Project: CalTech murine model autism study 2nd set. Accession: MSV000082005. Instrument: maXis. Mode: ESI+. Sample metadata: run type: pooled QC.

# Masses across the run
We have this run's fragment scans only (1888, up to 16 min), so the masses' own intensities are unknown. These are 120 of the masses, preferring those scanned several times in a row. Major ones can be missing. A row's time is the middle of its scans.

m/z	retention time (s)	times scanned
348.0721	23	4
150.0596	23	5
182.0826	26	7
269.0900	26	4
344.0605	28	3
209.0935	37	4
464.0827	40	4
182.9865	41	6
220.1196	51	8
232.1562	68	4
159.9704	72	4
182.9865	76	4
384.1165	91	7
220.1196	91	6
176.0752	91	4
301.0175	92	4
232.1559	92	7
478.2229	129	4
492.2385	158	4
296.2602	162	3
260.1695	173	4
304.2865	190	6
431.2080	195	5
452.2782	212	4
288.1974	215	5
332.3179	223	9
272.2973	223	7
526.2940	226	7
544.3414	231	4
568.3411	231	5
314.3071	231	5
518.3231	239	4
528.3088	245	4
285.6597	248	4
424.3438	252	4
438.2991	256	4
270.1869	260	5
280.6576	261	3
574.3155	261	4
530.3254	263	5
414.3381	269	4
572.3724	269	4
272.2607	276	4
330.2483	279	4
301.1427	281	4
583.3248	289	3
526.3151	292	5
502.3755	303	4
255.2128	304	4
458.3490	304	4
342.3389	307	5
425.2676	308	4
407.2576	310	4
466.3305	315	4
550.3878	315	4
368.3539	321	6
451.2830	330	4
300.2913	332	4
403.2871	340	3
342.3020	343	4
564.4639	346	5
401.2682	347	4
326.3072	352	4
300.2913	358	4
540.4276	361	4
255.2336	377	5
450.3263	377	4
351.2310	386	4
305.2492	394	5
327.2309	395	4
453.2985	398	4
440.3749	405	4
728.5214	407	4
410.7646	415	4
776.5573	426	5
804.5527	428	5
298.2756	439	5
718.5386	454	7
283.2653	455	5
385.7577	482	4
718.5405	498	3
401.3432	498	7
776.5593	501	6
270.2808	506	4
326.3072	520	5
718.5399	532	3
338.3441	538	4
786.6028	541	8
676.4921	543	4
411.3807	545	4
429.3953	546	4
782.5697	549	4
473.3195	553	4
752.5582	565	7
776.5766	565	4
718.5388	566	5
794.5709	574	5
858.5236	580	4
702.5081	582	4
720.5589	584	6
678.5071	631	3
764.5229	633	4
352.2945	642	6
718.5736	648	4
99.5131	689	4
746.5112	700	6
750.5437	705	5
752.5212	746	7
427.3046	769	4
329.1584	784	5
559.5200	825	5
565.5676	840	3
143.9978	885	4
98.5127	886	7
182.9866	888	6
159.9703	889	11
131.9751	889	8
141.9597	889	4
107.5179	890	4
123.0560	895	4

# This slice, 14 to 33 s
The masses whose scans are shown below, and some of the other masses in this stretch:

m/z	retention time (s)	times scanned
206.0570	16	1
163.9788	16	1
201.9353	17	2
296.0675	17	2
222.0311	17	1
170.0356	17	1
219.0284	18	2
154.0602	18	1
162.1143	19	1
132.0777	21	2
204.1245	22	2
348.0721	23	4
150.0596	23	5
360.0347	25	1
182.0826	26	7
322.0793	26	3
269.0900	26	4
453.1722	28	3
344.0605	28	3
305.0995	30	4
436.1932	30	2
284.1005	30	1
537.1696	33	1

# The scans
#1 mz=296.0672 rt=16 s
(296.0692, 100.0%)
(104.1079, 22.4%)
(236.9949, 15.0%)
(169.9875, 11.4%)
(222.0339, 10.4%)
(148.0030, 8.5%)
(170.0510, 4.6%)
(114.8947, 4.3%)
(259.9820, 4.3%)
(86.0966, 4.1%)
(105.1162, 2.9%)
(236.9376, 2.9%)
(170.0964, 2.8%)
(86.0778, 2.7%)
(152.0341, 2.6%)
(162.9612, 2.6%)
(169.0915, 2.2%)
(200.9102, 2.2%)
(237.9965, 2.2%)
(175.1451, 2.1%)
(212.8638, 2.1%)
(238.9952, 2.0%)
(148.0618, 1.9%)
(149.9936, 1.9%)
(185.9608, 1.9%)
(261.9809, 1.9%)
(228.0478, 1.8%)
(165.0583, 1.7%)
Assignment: The ion is C8H20KNO6P+. A better scan would help confirm this.

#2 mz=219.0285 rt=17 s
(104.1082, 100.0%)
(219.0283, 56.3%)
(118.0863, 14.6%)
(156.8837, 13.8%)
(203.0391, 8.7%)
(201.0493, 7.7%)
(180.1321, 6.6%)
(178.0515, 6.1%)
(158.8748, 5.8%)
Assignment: No confident formula. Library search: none.

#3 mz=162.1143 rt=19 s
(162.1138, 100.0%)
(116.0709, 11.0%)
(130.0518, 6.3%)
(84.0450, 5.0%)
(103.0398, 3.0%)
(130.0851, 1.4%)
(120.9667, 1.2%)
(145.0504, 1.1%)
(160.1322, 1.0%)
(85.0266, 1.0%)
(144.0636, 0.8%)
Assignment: The ion is C7H16NO3+. (p = 0.99).
Peaks: 162.1138 = C7H16NO3+ (precursor); 116.0709 = C5H10NO2+ (C2H6O lost); 103.0398 = C4H7O3+ (C3H9N lost); 84.0450 = C4H6NO+

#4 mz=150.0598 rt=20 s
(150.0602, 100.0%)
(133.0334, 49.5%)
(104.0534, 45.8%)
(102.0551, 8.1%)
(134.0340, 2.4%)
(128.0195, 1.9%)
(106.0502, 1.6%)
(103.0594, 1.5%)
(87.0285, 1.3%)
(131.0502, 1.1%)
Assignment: Methionine, CSCCC(N)C(=O)O; C5H11NO2S, [M+H]+. No standard was run. (p = 0.91).
Peaks: 150.0602 = C5H12NO2S+ (precursor); 133.0334 = C5H9O2S+ (NH3 lost); 104.0534 = C4H10NS+ (CH2O2 lost); 102.0551 = C4H8NO2+ (CH4S lost)
Possible structures for C5H11NO2S [M+H]+ (probability): Methionine, CSCCC(N)C(=O)O: 0.91; other: 0.09

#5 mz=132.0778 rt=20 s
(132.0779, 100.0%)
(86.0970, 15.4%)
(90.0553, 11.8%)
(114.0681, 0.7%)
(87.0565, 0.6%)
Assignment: The ion is C4H10N3O2+.

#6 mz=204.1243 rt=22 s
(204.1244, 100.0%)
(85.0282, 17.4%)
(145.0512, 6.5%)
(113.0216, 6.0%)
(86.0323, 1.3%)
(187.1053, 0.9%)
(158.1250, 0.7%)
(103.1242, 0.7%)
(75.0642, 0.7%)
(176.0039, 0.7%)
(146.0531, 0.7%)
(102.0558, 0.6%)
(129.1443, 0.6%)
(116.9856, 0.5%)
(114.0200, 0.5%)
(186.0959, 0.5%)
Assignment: The ion is C9H18NO4+. A better scan would help confirm this. (p = 0.98).
Peaks: 204.1244 = C9H18NO4+ (precursor); 145.0512 = C6H9O4+ (C3H9N lost); 85.0282 = C4H5O2+

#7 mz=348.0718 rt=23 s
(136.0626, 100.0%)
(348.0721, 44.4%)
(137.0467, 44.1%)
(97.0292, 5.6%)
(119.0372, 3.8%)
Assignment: [M+H]+ of C10H14N5O7P, probably adenosine 5'-monophosphate, Nc1ncnc2c1ncn2C1OC(COP(=O)(O)O)C(O)C1O. (p = 0.81).
Peaks: 348.0721 = C10H15N5O7P+ (precursor); 97.0292 = C5H5O2+
Possible structures for C10H14N5O7P [M+H]+ (probability): adenosine 5'-monophosphate, Nc1ncnc2c1ncn2C1OC(COP(=O)(O)O)C(O)C1O: 0.81; 3'-AMP, Nc1ncnc2c1ncn2C1OC(CO)C(OP(=O)(O)O)C1O: 0.03; other: 0.16

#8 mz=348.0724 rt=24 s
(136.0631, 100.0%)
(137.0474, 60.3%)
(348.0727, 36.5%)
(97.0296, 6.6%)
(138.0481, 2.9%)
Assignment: [M+H]+ of C10H14N5O7P, probably adenosine 5'-monophosphate, Nc1ncnc2c1ncn2C1OC(COP(=O)(O)O)C(O)C1O. (p = 0.80).
Peaks: 348.0727 = C10H15N5O7P+ (precursor); 97.0296 = C5H5O2+
Possible structures for C10H14N5O7P [M+H]+ (probability): adenosine 5'-monophosphate, Nc1ncnc2c1ncn2C1OC(COP(=O)(O)O)C(O)C1O: 0.80; 3'-AMP, Nc1ncnc2c1ncn2C1OC(CO)C(OP(=O)(O)O)C1O: 0.03; other: 0.17

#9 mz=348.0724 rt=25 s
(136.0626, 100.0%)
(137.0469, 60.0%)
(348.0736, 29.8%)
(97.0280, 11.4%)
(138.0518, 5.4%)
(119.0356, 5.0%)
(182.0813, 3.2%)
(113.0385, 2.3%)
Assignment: [M+H]+ of C10H14N5O7P, probably adenosine 5'-monophosphate, Nc1ncnc2c1ncn2C1OC(COP(=O)(O)O)C(O)C1O. (p = 0.78).
Peaks: 348.0736 = C10H15N5O7P+ (precursor); 97.0280 = C5H5O2+
Possible structures for C10H14N5O7P [M+H]+ (probability): adenosine 5'-monophosphate, Nc1ncnc2c1ncn2C1OC(COP(=O)(O)O)C(O)C1O: 0.78; 3'-AMP, Nc1ncnc2c1ncn2C1OC(CO)C(OP(=O)(O)O)C1O: 0.03; other: 0.19

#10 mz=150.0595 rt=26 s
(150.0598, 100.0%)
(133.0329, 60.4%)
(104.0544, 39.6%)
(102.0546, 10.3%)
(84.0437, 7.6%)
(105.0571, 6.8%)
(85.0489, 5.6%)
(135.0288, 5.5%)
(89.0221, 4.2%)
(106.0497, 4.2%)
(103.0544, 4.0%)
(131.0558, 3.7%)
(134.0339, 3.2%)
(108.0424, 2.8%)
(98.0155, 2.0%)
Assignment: [M+H]+ of C5H11NO2S, probably Methionine, CSCCC(N)C(=O)O. A better scan would help confirm this. (p = 0.82).
Peaks: 150.0598 = C5H12NO2S+ (precursor); 133.0329 = C5H9O2S+ (NH3 lost); 104.0544 = C4H10NS+ (CH2O2 lost); 102.0546 = C4H8NO2+ (CH4S lost); 84.0437 = C4H6NO+
Possible structures for C5H11NO2S [M+H]+ (probability): Methionine, CSCCC(N)C(=O)O: 0.82; other: 0.18

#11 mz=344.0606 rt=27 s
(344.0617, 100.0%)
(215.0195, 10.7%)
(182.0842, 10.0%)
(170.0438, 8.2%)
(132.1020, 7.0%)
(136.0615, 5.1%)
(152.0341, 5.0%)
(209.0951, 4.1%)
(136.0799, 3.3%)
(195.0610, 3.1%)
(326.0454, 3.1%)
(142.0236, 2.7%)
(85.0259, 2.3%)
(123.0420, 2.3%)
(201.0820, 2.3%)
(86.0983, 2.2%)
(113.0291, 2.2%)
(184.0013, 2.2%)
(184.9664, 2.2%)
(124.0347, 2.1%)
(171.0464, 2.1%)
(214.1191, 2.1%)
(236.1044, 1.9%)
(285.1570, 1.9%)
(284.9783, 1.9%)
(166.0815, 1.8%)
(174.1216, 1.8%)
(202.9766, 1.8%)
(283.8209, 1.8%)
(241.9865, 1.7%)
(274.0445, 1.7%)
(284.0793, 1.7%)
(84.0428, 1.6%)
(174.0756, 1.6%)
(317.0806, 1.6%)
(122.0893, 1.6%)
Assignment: Neutral losses: C5H7NO3 to 215.0195. By mass alone: 86.0983 C5H12N+. Possible markers: 86.0983 (leucine or isoleucine immonium). No confident formula. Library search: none.

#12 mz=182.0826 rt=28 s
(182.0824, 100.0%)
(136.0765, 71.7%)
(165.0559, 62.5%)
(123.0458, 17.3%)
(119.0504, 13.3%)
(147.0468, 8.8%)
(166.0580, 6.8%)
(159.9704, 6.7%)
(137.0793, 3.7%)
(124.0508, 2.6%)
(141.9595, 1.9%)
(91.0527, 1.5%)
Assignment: Level 2: Tyrosine | C9H11NO3 | [M+H]+ | O=C(O)C(N)Cc1ccc(O)cc1.
Peaks: 182.0824 = C9H12NO3+ (precursor); 165.0559 = C9H9O3+ (NH3 lost); 136.0765 = C8H10NO+ (CH2O2 lost); 123.0458 = C7H7O2+ (C2H5NO lost); 119.0504 = C8H7O+ (CH5NO2 lost)

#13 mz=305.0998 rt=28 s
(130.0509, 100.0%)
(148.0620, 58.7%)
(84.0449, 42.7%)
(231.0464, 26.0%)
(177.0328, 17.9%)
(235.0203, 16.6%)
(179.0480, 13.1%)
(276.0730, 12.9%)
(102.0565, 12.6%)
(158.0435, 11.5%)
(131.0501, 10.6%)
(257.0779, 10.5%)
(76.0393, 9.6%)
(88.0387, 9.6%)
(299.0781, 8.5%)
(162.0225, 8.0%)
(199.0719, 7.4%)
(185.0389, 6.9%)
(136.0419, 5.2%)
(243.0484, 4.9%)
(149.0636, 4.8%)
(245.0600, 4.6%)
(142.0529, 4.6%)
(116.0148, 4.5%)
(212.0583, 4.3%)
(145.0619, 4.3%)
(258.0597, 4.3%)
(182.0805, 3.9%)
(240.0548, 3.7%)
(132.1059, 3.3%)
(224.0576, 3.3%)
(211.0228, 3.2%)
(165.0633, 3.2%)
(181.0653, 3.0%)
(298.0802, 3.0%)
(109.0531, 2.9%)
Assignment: C11H17N2O8+; most likely C11H16N2O8 as [M+H]+. No structure assigned. (p = 0.87).
Peaks: 276.0730 = C10H14NO8+ (CH3N lost); 258.0597 = C10H12NO7+ (CH5NO lost); 257.0779 = C10H13N2O6+ (CH4O2 lost); 235.0203 = C6H7N2O8+ (C5H10 lost); 212.0583 = C9H10NO5+ (C2H7NO3 lost); 199.0719 = C8H11N2O4+; 179.0480 = C8H7N2O3+; 148.0620 = C5H10NO4+; 145.0619 = C5H9N2O3+; 136.0419 = C7H6NO2+; 131.0501 = C9H7O+; 130.0509 = C5H8NO3+; 102.0565 = C4H8NO2+; 88.0387 = C3H6NO2+; 84.0449 = C4H6NO+; 76.0393 = C2H6NO2+
Possible structures for C11H16N2O8 [M+H]+ (probability): spaglumic acid, CC(=O)NC(CC(=O)O)C(=O)NC(CCC(=O)O)C(=O)O: 0.13; CC(=O)NC(CC(=O)NC(CCC(=O)O)C(=O)O)C(=O)O: 0.08; other: 0.79

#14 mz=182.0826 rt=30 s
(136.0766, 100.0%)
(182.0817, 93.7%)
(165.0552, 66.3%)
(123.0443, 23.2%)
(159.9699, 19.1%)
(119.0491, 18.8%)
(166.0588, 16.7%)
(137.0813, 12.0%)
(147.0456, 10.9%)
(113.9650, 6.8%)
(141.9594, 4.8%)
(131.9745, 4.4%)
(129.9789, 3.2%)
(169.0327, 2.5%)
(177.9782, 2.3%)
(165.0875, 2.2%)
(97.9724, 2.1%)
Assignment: [M+H]+ of C9H11NO3, probably Tyrosine, NC(Cc1ccc(O)cc1)C(=O)O. (p = 0.86). Likely class: Carboxylic acids and derivatives. A better scan would help confirm this.
Peaks: 182.0817 = C9H12NO3+ (precursor); 165.0552 = C9H9O3+ (NH3 lost); 147.0456 = C9H7O2+ (H2O + NH3 lost); 136.0766 = C8H10NO+ tyrosine immonium; 123.0443 = C7H7O2+ (C2H5NO lost); 119.0491 = C8H7O+ (CH5NO2 lost)
Possible structures for C9H11NO3 [M+H]+ (probability): Tyrosine, NC(Cc1ccc(O)cc1)C(=O)O: 0.86; other: 0.14

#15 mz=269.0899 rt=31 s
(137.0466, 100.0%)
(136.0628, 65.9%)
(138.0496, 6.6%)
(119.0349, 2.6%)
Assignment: Inosine, O=c1nc[nH]c2c1ncn2C1OC(CO)C(O)C1O; C10H12N4O5, [M+H]+. No standard was run. (p = 0.91). Likely class: Purine nucleosides.
Peaks: 137.0466 = C5H5N4O+ (*n1cnc2c(=O)nc[nH]c21); 136.0628 = C4H10NO4+
Possible structures for C10H12N4O5 [M+H]+ (probability): Inosine, O=c1nc[nH]c2c1ncn2C1OC(CO)C(O)C1O: 0.91; other: 0.09

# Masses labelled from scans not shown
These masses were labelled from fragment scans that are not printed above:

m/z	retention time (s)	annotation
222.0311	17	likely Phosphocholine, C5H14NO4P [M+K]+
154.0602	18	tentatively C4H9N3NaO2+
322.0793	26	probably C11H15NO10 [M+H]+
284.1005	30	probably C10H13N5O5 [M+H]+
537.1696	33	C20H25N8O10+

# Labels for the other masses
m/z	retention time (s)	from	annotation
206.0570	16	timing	probably [M+Na]+ of the molecule that gives 222.0311 (likely Phosphocholine)
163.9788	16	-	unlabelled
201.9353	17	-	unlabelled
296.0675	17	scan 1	probably C8H20KNO6P+
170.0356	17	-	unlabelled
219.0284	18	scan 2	unlabelled
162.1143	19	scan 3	C7H16NO3+
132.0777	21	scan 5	probably C4H10N3O2+
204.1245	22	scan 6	probably C9H18NO4+
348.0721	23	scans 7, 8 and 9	likely adenosine 5'-monophosphate, C10H14N5O7P [M+H]+
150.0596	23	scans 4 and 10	Methionine, C5H11NO2S [M+H]+
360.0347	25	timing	probably [M+K]+ of the molecule that gives 322.0793 (C11H15NO10)
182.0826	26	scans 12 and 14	putatively Tyrosine, C9H11NO3 [M+H]+
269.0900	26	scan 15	Inosine, C10H12N4O5 [M+H]+
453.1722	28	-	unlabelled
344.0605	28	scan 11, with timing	probably [M+Na]+ of the molecule that gives 322.0793 (C11H15NO10)
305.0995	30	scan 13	probably C11H16N2O8 [M+H]+
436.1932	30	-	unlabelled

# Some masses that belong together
- At 17 s, 2 masses probably come from one molecule, likely Phosphocholine (C5H14NO4P): 222.0311 [M+K]+ and 206.0570 [M+Na]+.
- At 26 s, 3 masses probably come from one molecule, C11H15NO10: 322.0793 [M+H]+, 344.0605 [M+Na]+ and 360.0347 [M+K]+.